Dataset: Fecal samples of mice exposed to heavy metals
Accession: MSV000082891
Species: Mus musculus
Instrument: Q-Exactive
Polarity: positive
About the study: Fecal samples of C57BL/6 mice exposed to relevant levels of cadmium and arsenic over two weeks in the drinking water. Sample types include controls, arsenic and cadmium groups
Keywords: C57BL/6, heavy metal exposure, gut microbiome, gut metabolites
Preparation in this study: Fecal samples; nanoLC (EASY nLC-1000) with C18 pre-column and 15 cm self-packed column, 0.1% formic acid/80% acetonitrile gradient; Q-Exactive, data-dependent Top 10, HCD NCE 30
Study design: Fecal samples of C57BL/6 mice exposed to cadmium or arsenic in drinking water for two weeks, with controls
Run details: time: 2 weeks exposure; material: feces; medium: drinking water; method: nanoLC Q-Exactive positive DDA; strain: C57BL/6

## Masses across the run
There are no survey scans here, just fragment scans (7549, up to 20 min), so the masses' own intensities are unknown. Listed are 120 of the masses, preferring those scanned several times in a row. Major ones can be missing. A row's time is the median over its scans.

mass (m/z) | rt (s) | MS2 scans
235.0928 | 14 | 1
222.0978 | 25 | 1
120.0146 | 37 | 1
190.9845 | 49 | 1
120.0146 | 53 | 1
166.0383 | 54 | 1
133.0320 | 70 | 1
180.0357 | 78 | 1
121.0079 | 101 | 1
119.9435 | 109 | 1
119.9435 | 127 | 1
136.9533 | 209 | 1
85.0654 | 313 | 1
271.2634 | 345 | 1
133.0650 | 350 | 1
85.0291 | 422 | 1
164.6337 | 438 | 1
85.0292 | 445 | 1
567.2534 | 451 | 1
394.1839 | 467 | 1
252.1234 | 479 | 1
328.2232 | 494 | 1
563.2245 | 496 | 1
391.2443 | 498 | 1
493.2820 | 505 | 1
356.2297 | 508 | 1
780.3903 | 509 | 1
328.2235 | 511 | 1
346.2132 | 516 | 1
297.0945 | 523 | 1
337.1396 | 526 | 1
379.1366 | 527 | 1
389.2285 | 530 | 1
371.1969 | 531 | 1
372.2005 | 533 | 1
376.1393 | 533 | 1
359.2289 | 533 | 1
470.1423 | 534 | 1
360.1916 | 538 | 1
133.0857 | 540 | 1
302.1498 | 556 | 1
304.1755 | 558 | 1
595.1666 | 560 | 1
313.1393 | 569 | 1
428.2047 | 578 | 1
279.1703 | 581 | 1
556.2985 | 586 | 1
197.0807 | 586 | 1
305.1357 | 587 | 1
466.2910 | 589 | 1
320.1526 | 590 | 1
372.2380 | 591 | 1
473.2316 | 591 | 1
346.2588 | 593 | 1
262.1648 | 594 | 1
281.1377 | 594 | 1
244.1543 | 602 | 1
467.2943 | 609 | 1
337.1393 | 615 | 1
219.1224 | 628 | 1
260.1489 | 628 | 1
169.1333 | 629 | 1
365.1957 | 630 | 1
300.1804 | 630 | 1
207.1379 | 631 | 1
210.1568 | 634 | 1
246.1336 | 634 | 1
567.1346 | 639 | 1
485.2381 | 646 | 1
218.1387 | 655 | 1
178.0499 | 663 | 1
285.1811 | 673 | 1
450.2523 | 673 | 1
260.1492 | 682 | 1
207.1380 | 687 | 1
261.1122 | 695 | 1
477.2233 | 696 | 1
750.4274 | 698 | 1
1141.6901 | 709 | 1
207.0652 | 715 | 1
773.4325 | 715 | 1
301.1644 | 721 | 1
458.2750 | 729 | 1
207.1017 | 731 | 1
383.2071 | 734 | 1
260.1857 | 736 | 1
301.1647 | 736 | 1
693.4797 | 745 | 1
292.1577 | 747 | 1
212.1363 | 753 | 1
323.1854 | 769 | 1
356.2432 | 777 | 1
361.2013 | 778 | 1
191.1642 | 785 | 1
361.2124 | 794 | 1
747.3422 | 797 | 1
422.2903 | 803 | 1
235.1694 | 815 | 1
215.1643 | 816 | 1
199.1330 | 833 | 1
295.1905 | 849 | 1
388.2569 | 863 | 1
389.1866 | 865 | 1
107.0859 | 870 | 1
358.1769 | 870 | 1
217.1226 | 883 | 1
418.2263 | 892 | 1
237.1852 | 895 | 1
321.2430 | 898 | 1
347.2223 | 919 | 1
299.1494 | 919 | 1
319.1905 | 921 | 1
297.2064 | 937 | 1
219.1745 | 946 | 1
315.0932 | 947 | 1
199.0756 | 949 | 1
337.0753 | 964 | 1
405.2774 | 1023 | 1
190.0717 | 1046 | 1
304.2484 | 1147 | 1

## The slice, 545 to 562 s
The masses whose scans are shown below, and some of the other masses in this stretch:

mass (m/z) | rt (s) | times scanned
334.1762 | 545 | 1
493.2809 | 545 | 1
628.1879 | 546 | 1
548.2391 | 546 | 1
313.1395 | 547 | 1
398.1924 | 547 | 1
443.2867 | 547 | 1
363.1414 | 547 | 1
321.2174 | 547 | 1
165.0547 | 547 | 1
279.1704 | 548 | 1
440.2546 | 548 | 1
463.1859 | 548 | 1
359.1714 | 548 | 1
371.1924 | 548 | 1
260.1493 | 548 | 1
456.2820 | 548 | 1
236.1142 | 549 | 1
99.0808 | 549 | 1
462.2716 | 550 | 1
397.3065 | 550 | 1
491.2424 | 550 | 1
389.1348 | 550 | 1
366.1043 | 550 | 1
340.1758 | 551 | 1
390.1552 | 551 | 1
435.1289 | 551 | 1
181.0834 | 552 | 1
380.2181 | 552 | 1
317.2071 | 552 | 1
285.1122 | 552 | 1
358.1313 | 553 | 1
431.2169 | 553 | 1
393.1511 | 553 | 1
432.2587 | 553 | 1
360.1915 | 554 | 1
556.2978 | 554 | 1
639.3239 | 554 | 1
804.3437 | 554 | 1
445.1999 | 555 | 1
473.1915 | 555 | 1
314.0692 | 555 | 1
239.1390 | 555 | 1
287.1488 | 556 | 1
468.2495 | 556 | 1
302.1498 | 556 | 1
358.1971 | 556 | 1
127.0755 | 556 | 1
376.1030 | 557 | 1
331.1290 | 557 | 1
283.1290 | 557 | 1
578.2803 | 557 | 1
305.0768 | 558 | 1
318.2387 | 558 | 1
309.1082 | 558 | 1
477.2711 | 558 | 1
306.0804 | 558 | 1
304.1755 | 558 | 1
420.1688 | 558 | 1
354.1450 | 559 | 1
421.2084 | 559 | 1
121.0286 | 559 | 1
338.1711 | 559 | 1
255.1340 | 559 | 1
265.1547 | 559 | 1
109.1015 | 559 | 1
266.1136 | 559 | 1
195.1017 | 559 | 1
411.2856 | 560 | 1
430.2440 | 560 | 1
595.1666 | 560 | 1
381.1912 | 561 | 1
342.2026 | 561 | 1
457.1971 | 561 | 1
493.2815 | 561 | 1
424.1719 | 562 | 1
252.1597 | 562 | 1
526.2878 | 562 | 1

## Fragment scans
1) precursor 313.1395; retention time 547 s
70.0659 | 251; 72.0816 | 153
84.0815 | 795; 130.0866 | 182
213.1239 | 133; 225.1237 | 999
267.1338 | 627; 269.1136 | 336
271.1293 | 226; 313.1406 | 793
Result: Best ion formula, uncertain: C14H21N2O6+. Estimated probability 0.78.
Peak assignments:
  70.0659 C4H8N+
  72.0816 C4H10N+
  84.0815 C5H10N+
  130.0866 C6H12NO2+
  213.1239 C10H17N2O3+
  225.1237 C11H17N2O3+ (loss of C3H4O3)
  267.1338 C13H19N2O4+ (loss of CH2O2)
  269.1136 C12H17N2O5+ (loss of C2H4O)
  271.1293 C12H19N2O5+ (loss of C2H2O)
  313.1406 precursor

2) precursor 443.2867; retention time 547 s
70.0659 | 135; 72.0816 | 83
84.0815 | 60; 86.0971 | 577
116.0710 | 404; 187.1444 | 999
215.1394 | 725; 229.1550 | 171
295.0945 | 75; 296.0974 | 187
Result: Ion C21H39N4O6+, likely [M+H]+ of C21H38N4O6; structure open. Estimated probability 0.97.
Peak assignments:
  70.0659 C4H8N+
  72.0816 C4H10N+
  84.0815 C5H10N+
  86.0971 C5H12N+
  116.0710 C5H10NO2+
  187.1444 C9H19N2O2+
  215.1394 C10H19N2O3+
  229.1550 C11H21N2O3+
Candidates for C21H38N4O6 [M+H]+, with the chance of each:
  CCC(C)C(NC(=O)C(N)C(C)O)C(=O)NC(C(=O)N1CCCC1C(=O)O)C(C)CC (in silico) (0.07)
  CCC(C)C(NC(=O)C(N)C(C)O)C(=O)NC(CC(C)C)C(=O)N1CCCC1C(=O)O (in silico) (0.04)
  other (0.89)

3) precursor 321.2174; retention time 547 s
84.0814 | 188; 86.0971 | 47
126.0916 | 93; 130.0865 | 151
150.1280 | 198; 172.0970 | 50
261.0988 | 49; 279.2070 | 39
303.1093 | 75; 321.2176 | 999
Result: Formula only (level 4): C18H28N2O3, [M+H]+.
Peak assignments:
  84.0814 C5H10N+
  86.0971 C5H12N+
  126.0916 C7H12NO+
  130.0865 C6H12NO2+
  150.1280 C10H16N+
  172.0970 C8H14NO3+
  279.2070 C16H27N2O2+ (loss of C2H2O)
  321.2176 precursor

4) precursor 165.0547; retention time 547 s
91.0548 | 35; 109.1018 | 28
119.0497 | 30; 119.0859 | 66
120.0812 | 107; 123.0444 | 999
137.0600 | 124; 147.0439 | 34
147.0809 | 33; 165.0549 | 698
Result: Precursor ion composition C9H9O3+; no structure assigned.
Peak assignments:
  123.0444 C7H7O2+ (loss of C2H2O)
  137.0600 C8H9O2+ (loss of CO)
  165.0549 precursor

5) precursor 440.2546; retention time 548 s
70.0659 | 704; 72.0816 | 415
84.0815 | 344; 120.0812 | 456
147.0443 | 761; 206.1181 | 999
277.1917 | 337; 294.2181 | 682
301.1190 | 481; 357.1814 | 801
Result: Ion C25H34N3O4+, likely [M+H]+ of C25H33N3O4; structure open. Estimated probability 0.81.
Peak assignments:
  70.0659 C4H8N+
  72.0816 C4H10N+
  84.0815 C5H10N+
  120.0812 C8H10N+
  147.0443 C9H7O2+
  206.1181 C12H16NO2+
  277.1917 C16H25N2O2+
  294.2181 C16H28N3O2+
  301.1190 C16H17N2O4+
  357.1814 C20H25N2O4+ (loss of C5H9N)
Candidates for C25H33N3O4 [M+H]+, with the chance of each:
  O=C(C=Cc1ccc(O)cc1)NCCCCNCCCNC(=O)CCc1ccc(O)cc1 (in silico) (0.13)
  other (0.87)

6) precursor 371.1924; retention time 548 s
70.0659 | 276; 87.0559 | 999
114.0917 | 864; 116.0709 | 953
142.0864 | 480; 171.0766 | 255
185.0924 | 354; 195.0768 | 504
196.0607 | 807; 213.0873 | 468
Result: Ion C16H27N4O6+, likely [M+H]+ of C16H26N4O6; structure open. Estimated probability 0.98.
Peak assignments:
  70.0659 C4H8N+
  87.0559 C3H7N2O+
  114.0917 C6H12NO+
  116.0709 C5H10NO2+
  142.0864 C7H12NO2+
  171.0766 C7H11N2O3+
  185.0924 C8H13N2O3+
  195.0768 C9H11N2O3+
  196.0607 C9H10NO4+
  213.0873 C9H13N2O4+
Candidates for C16H26N4O6 [M+H]+, with the chance of each:
  CC(=O)NC(C(=O)NC(CC(N)=O)C(=O)N1CCCC1C(=O)O)C(C)C (in silico) (0.10)
  other (0.90)

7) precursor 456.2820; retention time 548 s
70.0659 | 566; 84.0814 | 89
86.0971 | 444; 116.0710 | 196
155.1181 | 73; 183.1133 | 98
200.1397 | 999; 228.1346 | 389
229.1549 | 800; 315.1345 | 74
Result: Ion C21H38N5O6+, likely [M+H]+ of C21H37N5O6; structure open. Estimated probability 0.95. Likely class: Polypeptides.
Peak assignments:
  70.0659 C4H8N+
  84.0814 C5H10N+
  86.0971 C5H12N+
  116.0710 C5H10NO2+
  155.1181 C8H15N2O+
  183.1133 C9H15N2O2+
  200.1397 C9H18N3O2+
  228.1346 C10H18N3O3+
  229.1549 C11H21N2O3+

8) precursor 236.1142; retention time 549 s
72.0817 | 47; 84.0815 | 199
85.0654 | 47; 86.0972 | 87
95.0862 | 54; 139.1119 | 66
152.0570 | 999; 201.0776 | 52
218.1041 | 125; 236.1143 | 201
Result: Ion C10H14N5O2+, likely [M+H]+ of C10H13N5O2; structure open. Estimated probability 0.95. Likely class: Imidazopyrimidines.
Peak assignments:
  72.0817 C4H10N+
  84.0815 C5H10N+
  85.0654 C5H9O+
  95.0862 C7H11+
  152.0570 C5H6N5O+ (loss of C5H8O)
  201.0776 C10H9N4O+ (loss of H2O + NH3)
  218.1041 C10H12N5O+ (loss of H2O)
  236.1143 precursor

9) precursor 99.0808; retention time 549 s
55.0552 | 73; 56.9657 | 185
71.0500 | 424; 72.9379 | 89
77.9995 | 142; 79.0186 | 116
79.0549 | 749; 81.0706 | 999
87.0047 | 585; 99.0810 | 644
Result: Ion formula C6H11O+; adduct and structure open.

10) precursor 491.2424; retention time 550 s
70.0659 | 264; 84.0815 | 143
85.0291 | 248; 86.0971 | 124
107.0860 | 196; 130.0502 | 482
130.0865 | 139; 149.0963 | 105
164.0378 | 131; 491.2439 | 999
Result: By mass alone: 130.0502 C5H8NO3+, 107.0860 C8H11+, 86.0971 C5H12N+, 85.0291 C4H5O2+, 84.0815 C5H10N+, 70.0659 C4H8N+. No confident formula. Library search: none.

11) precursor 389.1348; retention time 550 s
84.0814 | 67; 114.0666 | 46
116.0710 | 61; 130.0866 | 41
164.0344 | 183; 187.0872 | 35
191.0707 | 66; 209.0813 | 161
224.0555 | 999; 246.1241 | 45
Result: Ion C19H21N2O7+, likely [M+H]+ of C19H20N2O7; structure open. Estimated probability 0.90. Likely class: Carboxylic acids and derivatives.
Peak assignments:
  84.0814 C5H10N+
  116.0710 C5H10NO2+
  130.0866 C6H12NO2+
  164.0344 C8H6NO3+
  191.0707 C11H11O3+
  209.0813 C11H13O4+
  224.0555 C10H10NO5+

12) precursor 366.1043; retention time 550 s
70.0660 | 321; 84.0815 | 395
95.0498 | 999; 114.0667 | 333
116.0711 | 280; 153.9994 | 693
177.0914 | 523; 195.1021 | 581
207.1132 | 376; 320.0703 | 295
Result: By mass alone: 116.0711 C5H10NO2+, 114.0667 C4H8N3O+, 95.0498 C6H7O+, 84.0815 C5H10N+, 70.0660 C4H8N+. Candidate ion formulas, none certain: C14H16N5O7+ 0.26. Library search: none.

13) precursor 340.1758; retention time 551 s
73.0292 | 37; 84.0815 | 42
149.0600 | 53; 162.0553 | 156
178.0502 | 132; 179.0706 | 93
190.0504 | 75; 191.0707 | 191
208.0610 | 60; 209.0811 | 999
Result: Ion C17H26NO6+, likely [M+H]+ of C17H25NO6; structure open. Estimated probability 0.87.
Peak assignments:
  84.0815 C5H10N+
  149.0600 C9H9O2+
  162.0553 C9H8NO2+
  178.0502 C9H8NO3+
  179.0706 C10H11O3+
  191.0707 C11H11O3+
  208.0610 C10H10NO4+
  209.0811 C11H13O4+

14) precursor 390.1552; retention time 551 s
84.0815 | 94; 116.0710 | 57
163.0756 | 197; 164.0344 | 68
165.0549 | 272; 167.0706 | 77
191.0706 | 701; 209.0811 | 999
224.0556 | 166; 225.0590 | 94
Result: Ion C20H24NO7+, likely [M+H]+ of C20H23NO7; structure open. Estimated probability 0.97.
Peak assignments:
  84.0815 C5H10N+
  116.0710 C5H10NO2+
  163.0756 C10H11O2+
  164.0344 C8H6NO3+
  165.0549 C9H9O3+
  167.0706 C9H11O3+
  191.0706 C11H11O3+
  209.0811 C11H13O4+
  224.0556 C10H10NO5+

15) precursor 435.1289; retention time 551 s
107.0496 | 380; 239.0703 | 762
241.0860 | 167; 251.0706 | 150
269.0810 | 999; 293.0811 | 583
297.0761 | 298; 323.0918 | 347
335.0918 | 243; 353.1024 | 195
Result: Ion formula C21H23O10+; adduct and structure open. Estimated probability 0.99.
Peak assignments:
  107.0496 C7H7O+
  239.0703 C15H11O3+
  241.0860 C15H13O3+
  251.0706 C16H11O3+
  269.0810 C16H13O4+
  293.0811 C18H13O4+
  297.0761 C17H13O5+
  323.0918 C19H15O5+
  335.0918 C20H15O5+
  353.1024 C20H17O6+

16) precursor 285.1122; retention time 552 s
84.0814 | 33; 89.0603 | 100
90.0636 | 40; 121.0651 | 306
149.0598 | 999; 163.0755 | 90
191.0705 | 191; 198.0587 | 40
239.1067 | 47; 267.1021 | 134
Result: Ion formula C17H17O4+; adduct and structure open. Estimated probability 0.99.
Peak assignments:
  121.0651 C8H9O+
  149.0598 C9H9O2+
  163.0755 C10H11O2+
  191.0705 C11H11O3+ (loss of C6H6O)
  239.1067 C16H15O2+ (loss of CH2O2)
  267.1021 C17H15O3+ (loss of H2O)

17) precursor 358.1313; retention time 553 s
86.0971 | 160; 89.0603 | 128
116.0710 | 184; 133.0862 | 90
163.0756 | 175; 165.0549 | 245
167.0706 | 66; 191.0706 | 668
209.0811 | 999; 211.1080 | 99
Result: Ion C16H24NO6S+, likely [M+H]+ of C16H23NO6S; structure open. Estimated probability 0.77. Likely class: Carboxylic acids and derivatives.
Peak assignments:
  86.0971 C5H12N+
  89.0603 C4H9O2+
  116.0710 C5H10NO2+
  133.0862 C6H13O3+
  163.0756 C10H11O2+
  165.0549 C9H9O3+
  167.0706 C9H11O3+
  191.0706 C11H11O3+
  209.0811 C11H13O4+

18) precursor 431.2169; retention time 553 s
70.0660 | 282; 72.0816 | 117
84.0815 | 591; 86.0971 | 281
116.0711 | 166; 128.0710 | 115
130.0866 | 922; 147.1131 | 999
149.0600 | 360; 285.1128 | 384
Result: By mass alone: 147.1131 C6H15N2O2+, 128.0710 C6H10NO2+, 116.0711 C5H10NO2+, 86.0971 C5H12N+, 84.0815 C5H10N+, 72.0816 C4H10N+, 70.0660 C4H8N+. Candidate ion formulas, none certain: C23H31N2O6+ 0.15. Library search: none.

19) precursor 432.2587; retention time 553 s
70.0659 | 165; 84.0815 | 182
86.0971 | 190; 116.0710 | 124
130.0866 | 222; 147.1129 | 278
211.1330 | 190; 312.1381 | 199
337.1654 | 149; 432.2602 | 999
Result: By mass alone: 147.1129 C6H15N2O2+, 116.0710 C5H10NO2+, 86.0971 C5H12N+, 84.0815 C5H10N+, 70.0659 C4H8N+. No confident formula. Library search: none.

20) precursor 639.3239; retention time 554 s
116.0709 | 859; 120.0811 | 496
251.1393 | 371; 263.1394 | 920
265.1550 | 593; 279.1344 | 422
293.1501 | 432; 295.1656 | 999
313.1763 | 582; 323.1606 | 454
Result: Ion C30H47N4O11+, likely [M+H]+ of C30H46N4O11; structure open. Estimated probability 0.96. Likely class: Carboxylic acids and derivatives.
Peak assignments:
  116.0709 C5H10NO2+
  120.0811 C8H10N+
  251.1393 C13H19N2O3+
  263.1394 C14H19N2O3+
  265.1550 C14H21N2O3+
  279.1344 C14H19N2O4+
  293.1501 C15H21N2O4+
  295.1656 C15H23N2O4+
  313.1763 C15H25N2O5+
  323.1606 C16H23N2O5+
Candidates for C30H46N4O11 [M+H]+, with the chance of each:
  CC(C)CC(NC(=O)C(NCC(=O)C(O)C(O)C(O)CO)C(C)O)C(=O)NC(Cc1ccccc1)C(=O)N1CCCC1C(=O)O (in silico) (0.18)
  other (0.82)

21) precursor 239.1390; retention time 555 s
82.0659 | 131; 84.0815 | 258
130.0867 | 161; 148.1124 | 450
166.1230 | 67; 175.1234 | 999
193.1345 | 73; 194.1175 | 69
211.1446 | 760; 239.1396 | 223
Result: Best ion formula, uncertain: C12H19N2O3+. Estimated probability 0.82. Likely class: Carboxylic acids and derivatives.
Peak assignments:
  82.0659 C5H8N+
  84.0815 C5H10N+
  130.0867 C6H12NO2+
  148.1124 C10H14N+ (loss of C2H5NO3)
  166.1230 C10H16NO+ (loss of C2H3NO2)
  175.1234 C11H15N2+ (loss of CH2O2 + H2O)
  193.1345 C11H17N2O+ (loss of CH2O2)
  194.1175 C11H16NO2+ (loss of CH3NO)
  211.1446 C11H19N2O2+ (loss of CO)
  239.1396 precursor
Candidates for C12H18N2O3 [M+H]+, with the chance of each:
  2-amino-6-(2-formyl-5-methylpyrrol-1-yl)hexanoic acid, Cc1ccc(C=O)n1CCCCC(N)C(=O)O (in silico) (0.19)
  other (0.81)

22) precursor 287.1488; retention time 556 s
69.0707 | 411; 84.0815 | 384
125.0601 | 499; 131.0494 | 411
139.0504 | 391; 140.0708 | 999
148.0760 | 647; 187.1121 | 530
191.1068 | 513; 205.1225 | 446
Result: By mass alone: 139.0504 C6H7N2O2+, 84.0815 C5H10N+, 69.0707 C5H9+. No confident formula. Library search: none.

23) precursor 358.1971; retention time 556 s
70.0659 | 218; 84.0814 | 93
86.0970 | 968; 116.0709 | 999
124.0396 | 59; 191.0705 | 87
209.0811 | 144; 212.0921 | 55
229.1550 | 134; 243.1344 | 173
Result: Ion C16H28N3O6+, likely [M+H]+ of C16H27N3O6; structure open. Estimated probability 0.92. Likely class: Carboxylic acids and derivatives.
Peak assignments:
  70.0659 C4H8N+
  84.0814 C5H10N+
  86.0970 C5H12N+
  116.0709 C5H10NO2+
  124.0396 C6H6NO2+
  191.0705 C11H11O3+
  209.0811 C11H13O4+
  212.0921 C10H14NO4+
  229.1550 C11H21N2O3+
  243.1344 C11H19N2O4+
Candidates for C16H27N3O6 [M+H]+, with the chance of each:
  CCC(C)C(NC(=O)C(CO)NC(C)=O)C(=O)N1CCCC1C(=O)O (in silico) (0.12)
  other (0.88)

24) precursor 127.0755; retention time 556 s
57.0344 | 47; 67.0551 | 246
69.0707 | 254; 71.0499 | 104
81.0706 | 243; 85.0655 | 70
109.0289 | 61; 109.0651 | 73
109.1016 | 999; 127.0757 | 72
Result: Ion C7H11O2+, likely [M+H]+ of C7H10O2; structure open. Much of the strong signal is not assigned to this ion.

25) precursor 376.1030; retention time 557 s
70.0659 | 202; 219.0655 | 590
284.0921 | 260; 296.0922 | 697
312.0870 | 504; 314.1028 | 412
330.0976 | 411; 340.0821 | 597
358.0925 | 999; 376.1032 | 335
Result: Ion formula C18H18NO8+; adduct and structure open. Estimated probability 0.99.
Peak assignments:
  70.0659 C4H8N+
  219.0655 C12H11O4+
  284.0921 C16H14NO4+ (loss of C2H4O4)
  296.0922 C17H14NO4+ (loss of CH4O4)
  312.0870 C17H14NO5+ (loss of CH2O2 + H2O)
  314.1028 C17H16NO5+ (loss of CH2O3)
  330.0976 C17H16NO6+ (loss of CH2O2)
  340.0821 C18H14NO6+ (loss of 2 H2O)
  358.0925 C18H16NO7+ (loss of H2O)
  376.1032 precursor

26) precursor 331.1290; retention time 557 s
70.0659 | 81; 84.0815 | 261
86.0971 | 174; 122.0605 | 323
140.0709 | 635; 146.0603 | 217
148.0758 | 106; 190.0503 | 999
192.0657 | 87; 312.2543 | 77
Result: Best ion formula, uncertain: C17H19N2O5+. Estimated probability 0.50.
Peak assignments:
  70.0659 C4H8N+
  84.0815 C5H10N+
  86.0971 C5H12N+
  122.0605 C7H8NO+
  140.0709 C7H10NO2+
  146.0603 C9H8NO+
  148.0758 C9H10NO+
  190.0503 C10H8NO3+
  192.0657 C10H10NO3+

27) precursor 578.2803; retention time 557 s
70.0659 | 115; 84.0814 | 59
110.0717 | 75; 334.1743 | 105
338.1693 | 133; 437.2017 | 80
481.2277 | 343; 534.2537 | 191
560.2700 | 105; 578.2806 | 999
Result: Ion C25H41N5NaO9+, likely [M+Na]+ of C25H41N5O9; structure open. Estimated probability 0.93. Likely class: Polypeptides.
Peak assignments:
  70.0659 C4H8N+
  84.0814 C5H10N+
  110.0717 C5H8N3+
  437.2017 C18H30N4NaO7+
  481.2277 C20H34N4NaO8+ (loss of C5H7NO)
  534.2537 C23H37N5NaO8+ (loss of C2H4O)
  560.2700 C25H39N5NaO8+ (loss of H2O)
  578.2806 precursor

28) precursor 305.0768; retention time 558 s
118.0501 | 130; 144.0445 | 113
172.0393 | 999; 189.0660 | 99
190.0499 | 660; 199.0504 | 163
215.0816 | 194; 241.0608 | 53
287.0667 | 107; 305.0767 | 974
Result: Ion C14H13N2O6+, likely [M+H]+ of C14H12N2O6; structure open. Estimated probability 0.99. Likely class: Carboxylic acids and derivatives.
Peak assignments:
  118.0501 C4H8NO3+
  144.0445 C9H6NO+
  172.0393 C10H6NO2+
  189.0660 C10H9N2O2+
  190.0499 C10H8NO3+
  199.0504 C11H7N2O2+
  215.0816 C12H11N2O2+ (loss of C2H2O4)
  241.0608 C13H9N2O3+ (loss of CH2O2 + H2O)
  287.0667 C14H11N2O5+ (loss of H2O)
  305.0767 precursor
Candidates for C14H12N2O6 [M+H]+, with the chance of each:
  2-(2-oxo-1,2-dihydroquinoline-4-carboxamido)succinic acid, O=C(O)CC(NC(=O)c1cc(O)nc2ccccc12)C(=O)O (0.18)
  other (0.82)

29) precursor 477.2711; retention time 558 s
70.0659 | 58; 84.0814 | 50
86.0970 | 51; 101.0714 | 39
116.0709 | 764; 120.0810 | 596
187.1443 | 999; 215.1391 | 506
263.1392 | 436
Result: Ion C24H37N4O6+, likely [M+H]+ of C24H36N4O6; structure open. Estimated probability 0.99. Likely class: Polypeptides.
Peak assignments:
  70.0659 C4H8N+
  84.0814 C5H10N+
  86.0970 C5H12N+
  116.0709 C5H10NO2+
  120.0810 C8H10N+
  187.1443 C9H19N2O2+
  215.1391 C10H19N2O3+
  263.1392 C14H19N2O3+
Candidates for C24H36N4O6 [M+H]+, with the chance of each:
  CCC(C)C(NC(=O)C(N)C(C)O)C(=O)NC(Cc1ccccc1)C(=O)N1CCCC1C(=O)O (in silico) (0.19)
  CC(C)CC(NC(=O)C(N)C(C)O)C(=O)NC(Cc1ccccc1)C(=O)N1CCCC1C(=O)O (in silico) (0.03)
  other (0.78)

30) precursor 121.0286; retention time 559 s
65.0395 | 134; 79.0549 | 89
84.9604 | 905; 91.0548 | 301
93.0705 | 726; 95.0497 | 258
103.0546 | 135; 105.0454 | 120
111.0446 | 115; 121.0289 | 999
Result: Ion formula C7H5O2+; adduct and structure open. Another ion of the same compound would help confirm this. Much of the strong signal is not assigned to this ion.

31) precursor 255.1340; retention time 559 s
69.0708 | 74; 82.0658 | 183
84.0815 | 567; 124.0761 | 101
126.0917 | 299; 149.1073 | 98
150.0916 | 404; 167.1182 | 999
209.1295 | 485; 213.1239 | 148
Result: Ion C12H19N2O4+, likely [M+H]+ of C12H18N2O4; structure open. Estimated probability 0.83. Likely class: Carboxylic acids and derivatives.
Peak assignments:
  69.0708 C5H9+
  82.0658 C5H8N+
  84.0815 C5H10N+
  124.0761 C7H10NO+
  126.0917 C7H12NO+
  149.1073 C9H13N2+
  150.0916 C9H12NO+
  167.1182 C9H15N2O+ (loss of C3H4O3)
  209.1295 C11H17N2O2+ (loss of CH2O2)
  213.1239 C10H17N2O3+ (loss of C2H2O)
Candidates for C12H18N2O4 [M+H]+, with the chance of each:
  2-acetamido-6-(5-oxo-2H-pyrrol-1-yl)hexanoic acid, CC(=O)NC(CCCCN1CC=CC1=O)C(=O)O (0.31)
  CC#CC(=O)NCCCCC(NC(C)=O)C(=O)O (in silico) (0.03)
  other (0.66)

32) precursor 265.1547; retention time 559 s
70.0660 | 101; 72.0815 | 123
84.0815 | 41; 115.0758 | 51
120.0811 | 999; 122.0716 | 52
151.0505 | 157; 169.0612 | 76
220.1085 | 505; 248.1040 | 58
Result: Ion C14H21N2O3+, likely [M+H]+ of C14H20N2O3; structure open. Estimated probability 0.99. Likely class: Carboxylic acids and derivatives.
Peak assignments:
  70.0660 C4H8N+
  72.0815 C4H10N+
  84.0815 C5H10N+
  115.0758 C6H11O2+
  120.0811 C8H10N+
  151.0505 C7H7N2O2+
  169.0612 C7H9N2O3+ (loss of C7H12)
Candidates for C14H20N2O3 [M+H]+, with the chance of each:
  Phenylalanylvaline, CC(C)C(NC(=O)C(N)Cc1ccccc1)C(=O)O (0.22)
  CC(C)C(NC(=O)CNCc1ccccc1)C(=O)O (0.11)
  other (0.67)

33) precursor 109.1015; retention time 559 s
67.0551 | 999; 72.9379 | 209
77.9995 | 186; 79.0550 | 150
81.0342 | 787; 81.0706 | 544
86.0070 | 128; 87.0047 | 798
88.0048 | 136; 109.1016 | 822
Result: Ion formula C8H13+; adduct and structure open.

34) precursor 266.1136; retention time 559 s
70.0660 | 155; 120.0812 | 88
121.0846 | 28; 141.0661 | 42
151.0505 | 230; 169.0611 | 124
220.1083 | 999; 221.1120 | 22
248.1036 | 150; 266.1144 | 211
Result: Ion C12H16N3O4+, likely [M+H]+ of C12H15N3O4; structure open. Estimated probability 0.98. Likely class: Carboxylic acids and derivatives.
Peak assignments:
  70.0660 C4H8N+
  120.0812 C8H10N+
  141.0661 C6H9N2O2+
  151.0505 C7H7N2O2+
  169.0611 C7H9N2O3+ (loss of C5H7NO)
  220.1083 C11H14N3O2+ (loss of CH2O2)
  248.1036 C12H14N3O3+ (loss of H2O)
  266.1144 precursor

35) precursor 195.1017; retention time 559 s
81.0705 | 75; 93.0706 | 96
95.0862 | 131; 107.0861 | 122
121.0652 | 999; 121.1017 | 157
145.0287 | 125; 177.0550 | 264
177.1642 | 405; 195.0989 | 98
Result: Ion C11H15O3+, likely [M+H]+ of C11H14O3; structure open. Estimated probability 0.93.
Peak assignments:
  81.0705 C6H9+
  93.0706 C7H9+
  95.0862 C7H11+
  107.0861 C8H11+ (loss of C3H4O3)
  121.0652 C8H9O+ (loss of C3H6O2)
  121.1017 C9H13+ (loss of C2H2O3)

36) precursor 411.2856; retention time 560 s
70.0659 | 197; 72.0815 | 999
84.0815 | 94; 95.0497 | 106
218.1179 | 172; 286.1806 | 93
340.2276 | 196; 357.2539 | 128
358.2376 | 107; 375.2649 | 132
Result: Best ion formula, uncertain: C22H39N2O5+. A better scan would help confirm this. Estimated probability 0.79.
Peak assignments:
  70.0659 C4H8N+
  72.0815 C4H10N+
  84.0815 C5H10N+
  95.0497 C6H7O+
  218.1179 C13H16NO2+
  340.2276 C22H30NO2+
  357.2539 C22H33N2O2+ (loss of 3 H2O)
  358.2376 C22H32NO3+ (loss of 2 H2O + NH3)
  375.2649 C22H35N2O3+ (loss of 2 H2O)

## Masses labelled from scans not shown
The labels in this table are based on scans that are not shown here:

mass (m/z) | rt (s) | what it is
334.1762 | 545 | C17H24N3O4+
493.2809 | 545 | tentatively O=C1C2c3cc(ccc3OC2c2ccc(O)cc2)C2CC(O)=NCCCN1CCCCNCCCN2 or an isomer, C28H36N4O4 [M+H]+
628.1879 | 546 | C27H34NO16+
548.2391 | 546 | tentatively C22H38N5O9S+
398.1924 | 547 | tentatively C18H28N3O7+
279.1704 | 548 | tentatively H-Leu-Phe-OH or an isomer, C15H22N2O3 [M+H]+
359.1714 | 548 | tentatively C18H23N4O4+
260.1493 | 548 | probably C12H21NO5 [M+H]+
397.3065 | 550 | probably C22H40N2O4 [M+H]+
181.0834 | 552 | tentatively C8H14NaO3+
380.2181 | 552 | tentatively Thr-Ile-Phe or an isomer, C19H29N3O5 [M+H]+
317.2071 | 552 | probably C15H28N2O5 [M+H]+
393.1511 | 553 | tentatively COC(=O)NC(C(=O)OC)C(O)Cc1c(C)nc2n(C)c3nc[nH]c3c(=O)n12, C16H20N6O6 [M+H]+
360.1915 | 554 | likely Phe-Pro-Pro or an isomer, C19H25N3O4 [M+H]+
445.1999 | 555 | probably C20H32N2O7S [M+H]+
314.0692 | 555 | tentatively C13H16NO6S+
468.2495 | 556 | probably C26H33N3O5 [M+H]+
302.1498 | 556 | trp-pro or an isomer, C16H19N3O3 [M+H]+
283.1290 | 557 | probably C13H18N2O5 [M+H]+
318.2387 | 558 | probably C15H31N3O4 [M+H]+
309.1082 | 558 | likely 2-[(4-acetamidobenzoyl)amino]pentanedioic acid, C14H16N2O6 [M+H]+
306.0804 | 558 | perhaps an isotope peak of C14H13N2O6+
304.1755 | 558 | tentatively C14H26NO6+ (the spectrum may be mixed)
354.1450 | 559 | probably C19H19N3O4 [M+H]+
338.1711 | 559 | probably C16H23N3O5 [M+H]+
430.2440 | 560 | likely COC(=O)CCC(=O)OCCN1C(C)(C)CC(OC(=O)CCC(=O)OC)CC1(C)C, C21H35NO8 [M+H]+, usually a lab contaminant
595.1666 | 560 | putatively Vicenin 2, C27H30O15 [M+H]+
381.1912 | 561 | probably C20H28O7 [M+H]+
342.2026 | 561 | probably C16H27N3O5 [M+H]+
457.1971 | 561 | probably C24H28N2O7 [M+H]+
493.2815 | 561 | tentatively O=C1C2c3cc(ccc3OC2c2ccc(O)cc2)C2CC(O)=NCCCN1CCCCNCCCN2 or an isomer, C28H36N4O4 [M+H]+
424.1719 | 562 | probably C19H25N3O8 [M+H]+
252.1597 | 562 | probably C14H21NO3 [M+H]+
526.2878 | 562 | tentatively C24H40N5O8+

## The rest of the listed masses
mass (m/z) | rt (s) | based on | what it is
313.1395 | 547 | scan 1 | tentatively C14H21N2O6+
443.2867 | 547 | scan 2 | probably C21H38N4O6 [M+H]+
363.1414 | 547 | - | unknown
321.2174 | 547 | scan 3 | probably C18H28N2O3 [M+H]+
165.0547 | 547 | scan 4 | C9H9O3+
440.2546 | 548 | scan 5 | probably C25H33N3O4 [M+H]+
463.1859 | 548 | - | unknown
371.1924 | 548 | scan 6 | probably C16H26N4O6 [M+H]+
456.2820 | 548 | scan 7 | probably C21H37N5O6 [M+H]+
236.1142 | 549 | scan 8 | probably C10H13N5O2 [M+H]+
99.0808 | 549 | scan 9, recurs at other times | probably C6H11O+ (perhaps background, or a peak's tail)
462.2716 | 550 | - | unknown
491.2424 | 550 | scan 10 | unknown
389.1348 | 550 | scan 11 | probably C19H20N2O7 [M+H]+
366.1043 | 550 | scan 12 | unknown
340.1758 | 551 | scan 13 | probably C17H25NO6 [M+H]+
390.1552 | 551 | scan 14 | probably C20H23NO7 [M+H]+
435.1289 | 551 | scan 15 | C21H23O10+
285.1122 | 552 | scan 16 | C17H17O4+
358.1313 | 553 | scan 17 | probably C16H23NO6S [M+H]+
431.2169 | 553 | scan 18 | unknown
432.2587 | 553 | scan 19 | unknown
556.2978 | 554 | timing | probably [M+H]+ of the molecule that gives 578.2803 (C25H41N5O9)
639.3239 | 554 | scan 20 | probably C30H46N4O11 [M+H]+
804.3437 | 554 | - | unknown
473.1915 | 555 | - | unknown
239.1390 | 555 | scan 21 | tentatively C12H19N2O3+
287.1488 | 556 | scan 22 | unknown
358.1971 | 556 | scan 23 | probably C16H27N3O6 [M+H]+
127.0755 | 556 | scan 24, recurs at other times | probably C7H10O2 [M+H]+ (the spectrum may be mixed) (perhaps background, or a peak's tail)
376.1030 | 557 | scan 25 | C18H18NO8+
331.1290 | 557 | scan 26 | tentatively C17H19N2O5+
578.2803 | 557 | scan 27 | probably C25H41N5O9 [M+Na]+
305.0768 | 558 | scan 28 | probably C14H12N2O6 [M+H]+
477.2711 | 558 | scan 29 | probably C24H36N4O6 [M+H]+
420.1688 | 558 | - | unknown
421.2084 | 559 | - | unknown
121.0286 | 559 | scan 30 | probably C7H5O2+ (the spectrum may be mixed)
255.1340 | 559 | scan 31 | probably C12H18N2O4 [M+H]+
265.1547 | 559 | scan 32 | probably C14H20N2O3 [M+H]+
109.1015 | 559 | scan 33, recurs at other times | probably C8H13+ (perhaps background, or a peak's tail)
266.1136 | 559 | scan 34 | probably C12H15N3O4 [M+H]+
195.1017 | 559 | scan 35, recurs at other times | probably C11H14O3 [M+H]+ (perhaps background, or a peak's tail)
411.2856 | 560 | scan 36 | tentatively C22H39N2O5+

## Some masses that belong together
- At 557 s, 2 masses probably come from one molecule, C25H41N5O9: 578.2803 [M+Na]+ and 556.2978 [M+H]+.